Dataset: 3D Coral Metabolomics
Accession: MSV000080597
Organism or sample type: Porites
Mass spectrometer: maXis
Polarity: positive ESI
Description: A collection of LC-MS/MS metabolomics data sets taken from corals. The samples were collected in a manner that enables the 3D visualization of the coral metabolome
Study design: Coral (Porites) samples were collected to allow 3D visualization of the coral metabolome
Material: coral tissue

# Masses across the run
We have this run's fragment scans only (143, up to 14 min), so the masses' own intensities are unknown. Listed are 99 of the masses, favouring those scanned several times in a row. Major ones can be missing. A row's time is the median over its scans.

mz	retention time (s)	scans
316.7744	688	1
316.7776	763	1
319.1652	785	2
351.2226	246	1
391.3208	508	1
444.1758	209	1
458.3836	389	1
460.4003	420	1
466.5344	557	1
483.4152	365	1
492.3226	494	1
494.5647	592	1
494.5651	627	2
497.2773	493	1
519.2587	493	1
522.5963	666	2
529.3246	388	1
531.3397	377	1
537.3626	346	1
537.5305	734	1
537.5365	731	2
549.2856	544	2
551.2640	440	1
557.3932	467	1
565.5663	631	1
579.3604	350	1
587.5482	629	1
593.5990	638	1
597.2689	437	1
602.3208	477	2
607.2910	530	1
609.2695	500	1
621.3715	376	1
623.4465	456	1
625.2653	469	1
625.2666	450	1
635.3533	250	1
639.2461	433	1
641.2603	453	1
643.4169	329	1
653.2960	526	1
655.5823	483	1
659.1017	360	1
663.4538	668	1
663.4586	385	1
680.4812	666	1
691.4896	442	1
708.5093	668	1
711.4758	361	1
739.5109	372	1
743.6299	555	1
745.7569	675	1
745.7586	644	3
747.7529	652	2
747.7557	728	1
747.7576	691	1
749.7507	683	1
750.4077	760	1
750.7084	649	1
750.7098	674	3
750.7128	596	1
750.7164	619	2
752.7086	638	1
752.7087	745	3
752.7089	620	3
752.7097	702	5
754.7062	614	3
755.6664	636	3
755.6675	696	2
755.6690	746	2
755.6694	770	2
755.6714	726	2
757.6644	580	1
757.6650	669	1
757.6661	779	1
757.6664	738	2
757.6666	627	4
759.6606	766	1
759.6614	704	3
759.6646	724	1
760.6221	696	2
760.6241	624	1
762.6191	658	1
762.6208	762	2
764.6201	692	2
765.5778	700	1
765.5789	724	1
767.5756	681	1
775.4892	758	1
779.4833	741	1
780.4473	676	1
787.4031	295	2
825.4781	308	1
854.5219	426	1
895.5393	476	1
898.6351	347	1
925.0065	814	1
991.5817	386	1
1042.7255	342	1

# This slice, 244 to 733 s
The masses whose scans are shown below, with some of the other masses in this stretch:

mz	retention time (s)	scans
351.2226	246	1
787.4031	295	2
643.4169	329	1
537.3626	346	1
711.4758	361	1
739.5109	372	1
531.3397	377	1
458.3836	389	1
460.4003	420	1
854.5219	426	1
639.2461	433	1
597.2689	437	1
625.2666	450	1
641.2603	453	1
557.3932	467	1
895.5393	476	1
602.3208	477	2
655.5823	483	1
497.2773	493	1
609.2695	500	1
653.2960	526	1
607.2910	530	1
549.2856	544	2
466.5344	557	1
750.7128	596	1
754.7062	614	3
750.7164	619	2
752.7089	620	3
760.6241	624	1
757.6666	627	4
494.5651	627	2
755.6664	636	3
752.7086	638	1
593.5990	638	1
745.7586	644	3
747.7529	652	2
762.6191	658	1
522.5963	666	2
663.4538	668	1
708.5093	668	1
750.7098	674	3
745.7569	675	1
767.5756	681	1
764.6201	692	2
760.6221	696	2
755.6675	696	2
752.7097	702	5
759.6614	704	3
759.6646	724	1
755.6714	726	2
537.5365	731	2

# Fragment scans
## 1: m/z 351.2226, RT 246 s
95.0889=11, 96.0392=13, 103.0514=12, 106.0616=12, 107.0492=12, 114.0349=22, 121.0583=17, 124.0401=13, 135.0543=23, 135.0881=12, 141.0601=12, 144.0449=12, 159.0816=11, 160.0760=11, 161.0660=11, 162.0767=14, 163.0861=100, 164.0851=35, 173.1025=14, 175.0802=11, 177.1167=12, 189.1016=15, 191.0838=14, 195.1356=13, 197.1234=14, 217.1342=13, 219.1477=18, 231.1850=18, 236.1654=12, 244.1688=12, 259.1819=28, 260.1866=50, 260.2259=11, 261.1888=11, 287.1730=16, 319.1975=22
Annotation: Precursor loses CH4O to 319.1975. By mass alone: 124.0401 C6H6NO2+.

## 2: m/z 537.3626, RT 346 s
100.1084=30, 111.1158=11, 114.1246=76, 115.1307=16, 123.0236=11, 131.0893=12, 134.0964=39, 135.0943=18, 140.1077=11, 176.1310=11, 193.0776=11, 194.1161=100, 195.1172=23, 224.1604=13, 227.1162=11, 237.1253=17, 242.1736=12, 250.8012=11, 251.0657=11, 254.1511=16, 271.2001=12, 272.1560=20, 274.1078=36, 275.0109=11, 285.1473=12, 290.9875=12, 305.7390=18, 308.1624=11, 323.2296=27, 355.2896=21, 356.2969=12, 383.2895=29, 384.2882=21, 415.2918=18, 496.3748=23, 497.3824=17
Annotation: By mass alone: 140.1077 C8H14NO+, 134.0964 C9H12N+, 111.1158 C8H15+.

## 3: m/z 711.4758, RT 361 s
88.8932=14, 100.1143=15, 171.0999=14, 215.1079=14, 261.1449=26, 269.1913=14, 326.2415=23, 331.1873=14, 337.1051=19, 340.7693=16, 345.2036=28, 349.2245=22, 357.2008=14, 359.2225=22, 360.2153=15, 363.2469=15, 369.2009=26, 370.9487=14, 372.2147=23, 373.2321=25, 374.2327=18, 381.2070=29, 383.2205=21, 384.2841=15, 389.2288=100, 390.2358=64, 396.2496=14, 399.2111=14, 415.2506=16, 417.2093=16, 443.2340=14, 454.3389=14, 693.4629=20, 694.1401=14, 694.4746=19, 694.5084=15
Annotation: Formula candidates: C38H67N2O10+, score 0.12. Precursor loses H2O to 693.4629.

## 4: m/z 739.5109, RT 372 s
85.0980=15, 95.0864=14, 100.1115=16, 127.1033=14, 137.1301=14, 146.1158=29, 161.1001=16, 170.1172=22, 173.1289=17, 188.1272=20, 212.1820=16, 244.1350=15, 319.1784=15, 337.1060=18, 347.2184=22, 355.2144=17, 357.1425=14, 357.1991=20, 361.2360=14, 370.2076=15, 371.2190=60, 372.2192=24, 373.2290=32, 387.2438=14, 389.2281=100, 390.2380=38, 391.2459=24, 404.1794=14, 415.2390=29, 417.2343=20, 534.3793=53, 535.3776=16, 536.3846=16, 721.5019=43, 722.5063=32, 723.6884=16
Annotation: Formula candidates: C40H71N2O10+, score 0.62. Top candidate: [M+H]+ of C40H70N2O10. If C40H71N2O10+: fragments: 721.5019 C40H69N2O9+, 535.3776 C30H51N2O6+, 534.3793 C31H52NO6+, 387.2438 C26H31N2O+, 373.2290 C25H29N2O+, 370.2076 C15H32NO9+, 357.1425 C19H21N2O5+, 347.2184 C16H31N2O6+, 337.1060 C20H17O5+, 244.1350 C15H18NO2+, 188.1272 C9H18NO3+, 173.1289 C8H17N2O2+, 170.1172 C9H16NO2+, 100.1115 C6H14N+, 95.0864 C7H11+. Precursor loses H2O to 721.5019.

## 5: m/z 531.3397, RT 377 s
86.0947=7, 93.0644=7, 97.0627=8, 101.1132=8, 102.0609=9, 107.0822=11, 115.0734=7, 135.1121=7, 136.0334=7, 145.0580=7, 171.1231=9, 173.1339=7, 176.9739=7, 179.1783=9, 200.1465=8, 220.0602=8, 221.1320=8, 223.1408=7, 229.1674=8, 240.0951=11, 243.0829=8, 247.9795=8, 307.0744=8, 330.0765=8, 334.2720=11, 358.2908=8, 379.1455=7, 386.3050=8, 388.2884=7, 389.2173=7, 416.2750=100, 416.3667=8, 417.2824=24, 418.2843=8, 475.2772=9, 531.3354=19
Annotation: Best ion formula, uncertain: C28H48N2NaO6+. (p = 0.59).
Assigned peaks: m/z 531.3354 C28H48N2NaO6+ (precursor) | m/z 475.2772 C24H40N2NaO6+ loss of C4H8 | m/z 416.2750 C23H39NNaO4+ | m/z 243.0829 C9H16NaO6+ | m/z 229.1674 C13H22N2Na+ | m/z 223.1408 C10H20N2NaO2+ | m/z 221.1320 C17H17+ | m/z 220.0602 C11H10NO4+ | m/z 145.0580 C3H10N2NaO3+ | m/z 135.1121 C5H15N2O2+ | m/z 97.0627 C4H10NaO+

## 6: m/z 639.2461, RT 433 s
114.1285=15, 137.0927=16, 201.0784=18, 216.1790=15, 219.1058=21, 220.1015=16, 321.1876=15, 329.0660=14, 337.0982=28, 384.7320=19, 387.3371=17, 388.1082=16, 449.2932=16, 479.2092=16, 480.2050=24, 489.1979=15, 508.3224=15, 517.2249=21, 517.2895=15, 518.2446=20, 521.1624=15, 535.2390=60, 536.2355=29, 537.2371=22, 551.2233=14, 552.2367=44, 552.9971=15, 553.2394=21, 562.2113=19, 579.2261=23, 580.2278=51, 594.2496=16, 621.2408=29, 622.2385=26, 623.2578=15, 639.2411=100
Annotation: C35H35N4O8+; most likely C35H34N4O8 as [M+H]+. No structure assigned. (p = 0.89). Class: Tetrapyrroles and derivatives. A better scan would help confirm this.
Assigned peaks: m/z 639.2411 C35H35N4O8+ (precursor) | m/z 579.2261 C33H31N4O6+ loss of C2H4O2 | m/z 518.2446 C33H32N3O3+ | m/z 489.1979 C23H29N4O8+ | m/z 388.1082 C25H14N3O2+ | m/z 337.0982 C22H13N2O2+ | m/z 137.0927 C4H13N2O3+ | m/z 114.1285 C7H16N+

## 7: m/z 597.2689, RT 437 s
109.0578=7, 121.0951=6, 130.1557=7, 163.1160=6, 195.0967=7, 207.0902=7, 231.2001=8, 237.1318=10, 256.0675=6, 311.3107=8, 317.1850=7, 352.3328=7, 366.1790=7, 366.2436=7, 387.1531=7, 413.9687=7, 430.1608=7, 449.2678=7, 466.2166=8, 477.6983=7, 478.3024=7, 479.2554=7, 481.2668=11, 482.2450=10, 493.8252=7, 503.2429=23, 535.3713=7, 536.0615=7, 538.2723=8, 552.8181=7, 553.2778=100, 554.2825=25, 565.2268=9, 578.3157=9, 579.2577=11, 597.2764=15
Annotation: Formula candidates: C28H41N2O12+, score 0.16. Precursor loses H2O to 579.2577, CO2 to 553.2778.

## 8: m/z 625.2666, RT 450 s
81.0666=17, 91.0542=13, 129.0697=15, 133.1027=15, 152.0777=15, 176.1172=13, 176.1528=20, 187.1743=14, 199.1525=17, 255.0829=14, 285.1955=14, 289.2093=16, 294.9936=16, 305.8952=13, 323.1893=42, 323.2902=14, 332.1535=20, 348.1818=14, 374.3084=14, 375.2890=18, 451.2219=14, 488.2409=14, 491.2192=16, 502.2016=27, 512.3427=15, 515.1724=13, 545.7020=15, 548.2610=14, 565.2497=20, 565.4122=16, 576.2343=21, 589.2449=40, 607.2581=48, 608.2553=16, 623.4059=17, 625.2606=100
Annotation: Best ion formula, uncertain: C35H37N4O7+. (p = 0.57).
Assigned peaks: m/z 625.2606 C35H37N4O7+ (precursor) | m/z 607.2581 C35H35N4O6+ loss of H2O | m/z 589.2449 C35H33N4O5+ loss of 2 H2O | m/z 502.2016 C33H28NO4+ | m/z 348.1818 C19H26NO5+ | m/z 323.1893 C19H23N4O+ | m/z 285.1955 C18H25N2O+ | m/z 176.1172 C10H14N3+ | m/z 129.0697 C10H9+ | m/z 91.0542 C7H7+

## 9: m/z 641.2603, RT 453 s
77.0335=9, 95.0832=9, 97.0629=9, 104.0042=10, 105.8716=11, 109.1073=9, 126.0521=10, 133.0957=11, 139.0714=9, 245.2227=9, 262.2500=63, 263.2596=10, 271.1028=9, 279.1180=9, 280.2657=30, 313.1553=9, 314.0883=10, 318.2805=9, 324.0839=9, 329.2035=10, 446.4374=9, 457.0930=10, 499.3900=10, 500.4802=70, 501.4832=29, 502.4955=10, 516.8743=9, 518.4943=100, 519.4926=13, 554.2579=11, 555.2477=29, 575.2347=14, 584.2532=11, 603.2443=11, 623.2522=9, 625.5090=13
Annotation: Best ion formula, uncertain: C35H37N4O8+. Some main peaks are unassigned, so the spectrum may be mixed.

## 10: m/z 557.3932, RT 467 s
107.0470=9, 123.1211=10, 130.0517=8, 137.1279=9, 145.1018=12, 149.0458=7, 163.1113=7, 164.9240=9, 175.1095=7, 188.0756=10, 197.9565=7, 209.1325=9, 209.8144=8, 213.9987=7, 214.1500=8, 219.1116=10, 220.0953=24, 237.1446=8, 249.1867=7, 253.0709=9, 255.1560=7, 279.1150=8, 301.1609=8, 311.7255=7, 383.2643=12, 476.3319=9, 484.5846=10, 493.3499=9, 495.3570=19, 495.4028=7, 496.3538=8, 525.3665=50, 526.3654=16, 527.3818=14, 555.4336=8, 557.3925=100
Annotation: Precursor loses CH2O to 527.3818, CH4O to 525.3665. By mass alone: 145.1018 C11H13+.

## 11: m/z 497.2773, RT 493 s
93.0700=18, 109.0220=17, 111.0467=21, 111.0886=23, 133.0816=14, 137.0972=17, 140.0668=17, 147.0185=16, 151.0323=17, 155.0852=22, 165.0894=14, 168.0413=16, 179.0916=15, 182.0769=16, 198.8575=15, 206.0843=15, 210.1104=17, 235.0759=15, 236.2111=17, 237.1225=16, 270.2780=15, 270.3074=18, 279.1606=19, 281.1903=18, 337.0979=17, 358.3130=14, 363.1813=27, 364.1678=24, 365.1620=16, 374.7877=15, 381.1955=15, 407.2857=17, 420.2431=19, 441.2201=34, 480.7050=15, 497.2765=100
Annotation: Best ion formula, uncertain: C28H43NaO4P+. Another ion of the same compound would help confirm this.

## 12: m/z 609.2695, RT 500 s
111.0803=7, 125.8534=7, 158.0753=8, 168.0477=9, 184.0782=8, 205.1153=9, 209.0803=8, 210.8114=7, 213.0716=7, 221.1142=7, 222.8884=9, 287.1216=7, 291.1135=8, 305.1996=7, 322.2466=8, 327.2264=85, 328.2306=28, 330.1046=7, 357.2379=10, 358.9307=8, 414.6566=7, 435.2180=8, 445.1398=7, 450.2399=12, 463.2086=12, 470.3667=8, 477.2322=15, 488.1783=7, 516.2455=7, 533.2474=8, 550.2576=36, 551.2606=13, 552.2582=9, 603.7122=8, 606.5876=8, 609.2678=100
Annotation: Precursor loses C6H10O4 to 463.2086.

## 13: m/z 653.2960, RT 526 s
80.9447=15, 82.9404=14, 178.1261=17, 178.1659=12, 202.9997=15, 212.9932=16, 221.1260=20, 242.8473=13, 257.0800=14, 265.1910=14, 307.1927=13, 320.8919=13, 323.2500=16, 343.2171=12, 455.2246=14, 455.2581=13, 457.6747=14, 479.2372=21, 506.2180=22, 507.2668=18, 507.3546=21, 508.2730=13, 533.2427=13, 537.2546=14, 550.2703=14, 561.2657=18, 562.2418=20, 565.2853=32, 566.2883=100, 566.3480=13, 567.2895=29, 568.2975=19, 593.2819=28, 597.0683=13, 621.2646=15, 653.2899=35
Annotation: Best ion formula, uncertain: C37H41N4O7+. A better scan would help confirm this. (p = 0.80).
Chance of each structure for C37H40N4O7 [M+H]+: C=Cc1c(C)c2cc3nc(c4c5nc(cc6[nH]c(cc1[nH]2)c(C)c6CC)C(C)=C5C(=O)OC4(OC)C(=O)OC)C(CCC(=O)OC)C3C 10% | C=Cc1c(C)c2cc3nc(c(C(=O)C(=O)OC)c4[nH]c(cc5nc(cc1[nH]2)C(C)=C5CC)c(C)c4C(=O)OC)C(CCC(=O)OC)C3C 3% | none of these 87%
Assigned peaks: m/z 653.2899 C37H41N4O7+ (precursor) | m/z 565.2853 C34H37N4O4+ loss of C3H4O3 | m/z 550.2703 C34H36N3O4+ | m/z 506.2180 C29H32NO7+ | m/z 455.2581 C31H35O3+ | m/z 323.2500 C22H31N2+ | m/z 265.1910 C15H25N2O2+

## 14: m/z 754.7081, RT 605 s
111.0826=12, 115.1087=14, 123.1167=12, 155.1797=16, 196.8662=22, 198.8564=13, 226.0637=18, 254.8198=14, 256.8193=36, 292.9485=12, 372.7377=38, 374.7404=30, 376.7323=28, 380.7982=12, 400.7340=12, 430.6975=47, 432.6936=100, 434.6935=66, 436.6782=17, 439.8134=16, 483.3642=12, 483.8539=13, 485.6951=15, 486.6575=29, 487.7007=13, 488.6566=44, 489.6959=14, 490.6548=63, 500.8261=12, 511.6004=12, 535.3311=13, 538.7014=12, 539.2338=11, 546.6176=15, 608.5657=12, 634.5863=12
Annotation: By mass alone: 155.1797 C11H23+, 123.1167 C9H15+.

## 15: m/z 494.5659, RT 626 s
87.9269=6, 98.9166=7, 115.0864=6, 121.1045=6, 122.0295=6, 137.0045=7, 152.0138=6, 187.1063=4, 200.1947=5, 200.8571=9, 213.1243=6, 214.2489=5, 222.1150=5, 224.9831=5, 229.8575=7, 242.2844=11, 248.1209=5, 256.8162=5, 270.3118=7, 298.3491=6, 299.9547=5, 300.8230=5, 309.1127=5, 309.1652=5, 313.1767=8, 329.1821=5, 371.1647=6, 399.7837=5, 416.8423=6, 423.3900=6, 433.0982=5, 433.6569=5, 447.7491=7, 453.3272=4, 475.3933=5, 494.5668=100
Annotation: Best ion formula, uncertain: C34H72N+.

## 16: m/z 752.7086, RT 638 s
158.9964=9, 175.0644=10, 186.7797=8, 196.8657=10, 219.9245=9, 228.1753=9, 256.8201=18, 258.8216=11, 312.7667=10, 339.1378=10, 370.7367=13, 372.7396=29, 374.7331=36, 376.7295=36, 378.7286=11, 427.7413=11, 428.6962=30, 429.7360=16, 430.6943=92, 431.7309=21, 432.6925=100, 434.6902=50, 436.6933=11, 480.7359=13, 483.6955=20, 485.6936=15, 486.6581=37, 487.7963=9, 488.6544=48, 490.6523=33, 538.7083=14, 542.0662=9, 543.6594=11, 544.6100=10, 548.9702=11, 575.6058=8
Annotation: Best ion formula, uncertain: C47H94NO5+. A better scan would help confirm this. Some main peaks are unassigned, so the spectrum may be mixed.

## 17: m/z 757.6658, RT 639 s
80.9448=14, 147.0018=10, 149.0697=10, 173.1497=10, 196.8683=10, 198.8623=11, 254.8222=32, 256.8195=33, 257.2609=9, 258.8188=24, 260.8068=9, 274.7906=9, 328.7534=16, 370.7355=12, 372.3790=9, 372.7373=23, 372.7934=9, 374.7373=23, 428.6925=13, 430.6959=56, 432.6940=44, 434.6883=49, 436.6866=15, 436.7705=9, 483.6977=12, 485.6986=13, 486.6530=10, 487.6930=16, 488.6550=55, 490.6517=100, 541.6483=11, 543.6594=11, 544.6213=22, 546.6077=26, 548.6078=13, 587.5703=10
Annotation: Best ion formula, uncertain: C47H90NaO5+. Another ion of the same compound would help confirm this. Some main peaks are unassigned, so the spectrum may be mixed.

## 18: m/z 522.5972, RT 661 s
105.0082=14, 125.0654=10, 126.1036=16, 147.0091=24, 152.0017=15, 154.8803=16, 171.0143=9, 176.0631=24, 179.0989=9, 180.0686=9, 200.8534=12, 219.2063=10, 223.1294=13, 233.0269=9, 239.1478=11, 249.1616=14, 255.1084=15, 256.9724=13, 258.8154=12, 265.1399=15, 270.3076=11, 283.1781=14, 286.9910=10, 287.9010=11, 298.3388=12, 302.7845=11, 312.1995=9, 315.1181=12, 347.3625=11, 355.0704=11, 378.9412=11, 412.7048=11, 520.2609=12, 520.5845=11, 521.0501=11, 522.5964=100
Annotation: Best ion formula, uncertain: C36H76N+. Some main peaks are unassigned, so the spectrum may be mixed.

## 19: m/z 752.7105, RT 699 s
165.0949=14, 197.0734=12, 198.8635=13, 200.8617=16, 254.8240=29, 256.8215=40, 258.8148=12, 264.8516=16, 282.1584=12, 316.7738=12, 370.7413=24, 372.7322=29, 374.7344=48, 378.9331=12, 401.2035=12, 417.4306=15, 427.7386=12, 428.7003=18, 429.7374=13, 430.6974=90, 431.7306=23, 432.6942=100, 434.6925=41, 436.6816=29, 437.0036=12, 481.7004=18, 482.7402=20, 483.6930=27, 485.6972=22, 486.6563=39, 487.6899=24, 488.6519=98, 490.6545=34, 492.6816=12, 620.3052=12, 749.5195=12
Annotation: Best ion formula, uncertain: C47H94NO5+. Some main peaks are unassigned, so the spectrum may be mixed.

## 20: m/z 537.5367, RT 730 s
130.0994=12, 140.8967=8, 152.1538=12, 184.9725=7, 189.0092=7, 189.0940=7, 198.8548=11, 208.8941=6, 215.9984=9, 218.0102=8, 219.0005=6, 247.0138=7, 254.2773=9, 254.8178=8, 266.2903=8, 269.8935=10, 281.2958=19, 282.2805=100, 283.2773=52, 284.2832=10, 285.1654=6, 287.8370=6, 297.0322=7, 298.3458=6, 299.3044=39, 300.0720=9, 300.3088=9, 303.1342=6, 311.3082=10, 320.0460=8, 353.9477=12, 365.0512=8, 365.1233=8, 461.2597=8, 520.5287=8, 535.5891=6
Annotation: C34H69N2O2+; most likely C34H68N2O2 as [M+H]+. No structure assigned. (p = 0.75). Class: Fatty Acyls.
Chance of each structure for C34H68N2O2 [M+H]+: N-[2-(hexadecanoylamino)ethyl]hexadecanamide, CCCCCCCCCCCCCCCC(=O)NCCNC(=O)CCCCCCCCCCCCCCC 38% | 2-hexyl-N-[2-(2-hexyldecanoylamino)ethyl]decanamide, CCCCCCCCC(CCCCCC)C(=O)NCCNC(=O)C(CCCCCC)CCCCCCCC 4% | none of these 58%
Assigned peaks: m/z 311.3082 C19H39N2O+ | m/z 299.3044 C18H39N2O+ | m/z 298.3458 C20H44N+ | m/z 282.2805 C18H36NO+ | m/z 281.2958 C18H37N2+

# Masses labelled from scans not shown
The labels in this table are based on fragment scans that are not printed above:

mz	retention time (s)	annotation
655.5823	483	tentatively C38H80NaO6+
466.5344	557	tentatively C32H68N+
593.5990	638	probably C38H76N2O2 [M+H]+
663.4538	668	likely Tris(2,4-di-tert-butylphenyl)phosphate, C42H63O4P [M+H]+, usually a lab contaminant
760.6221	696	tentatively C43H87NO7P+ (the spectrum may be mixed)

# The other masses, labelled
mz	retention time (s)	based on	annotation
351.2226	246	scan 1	unassigned
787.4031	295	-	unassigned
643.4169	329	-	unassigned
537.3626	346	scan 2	unassigned
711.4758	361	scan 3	unassigned
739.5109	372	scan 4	unassigned
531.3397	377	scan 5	tentatively C28H48N2NaO6+
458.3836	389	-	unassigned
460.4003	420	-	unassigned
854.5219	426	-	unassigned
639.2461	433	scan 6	probably C35H34N4O8 [M+H]+
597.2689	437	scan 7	unassigned
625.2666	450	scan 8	tentatively C35H37N4O7+
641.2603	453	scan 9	tentatively C35H37N4O8+ (the spectrum may be mixed)
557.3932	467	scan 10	unassigned
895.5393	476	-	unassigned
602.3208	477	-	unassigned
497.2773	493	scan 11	tentatively C28H43NaO4P+
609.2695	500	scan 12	unassigned
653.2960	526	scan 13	tentatively C37H41N4O7+
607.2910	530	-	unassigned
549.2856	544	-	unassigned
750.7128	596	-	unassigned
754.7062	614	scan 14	unassigned
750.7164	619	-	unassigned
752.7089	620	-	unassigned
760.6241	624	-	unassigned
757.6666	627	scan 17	tentatively C47H90NaO5+ (the spectrum may be mixed)
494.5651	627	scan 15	tentatively C34H72N+
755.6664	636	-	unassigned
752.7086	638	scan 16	tentatively C47H94NO5+ (the spectrum may be mixed)
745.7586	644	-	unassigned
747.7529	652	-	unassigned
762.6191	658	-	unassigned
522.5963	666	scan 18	tentatively C36H76N+ (the spectrum may be mixed)
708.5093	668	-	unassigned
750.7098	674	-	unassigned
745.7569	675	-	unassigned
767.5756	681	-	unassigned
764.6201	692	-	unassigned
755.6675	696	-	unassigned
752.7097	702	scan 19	tentatively C47H94NO5+ (the spectrum may be mixed)
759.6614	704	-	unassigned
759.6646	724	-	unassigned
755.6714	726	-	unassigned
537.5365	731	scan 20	probably C34H68N2O2 [M+H]+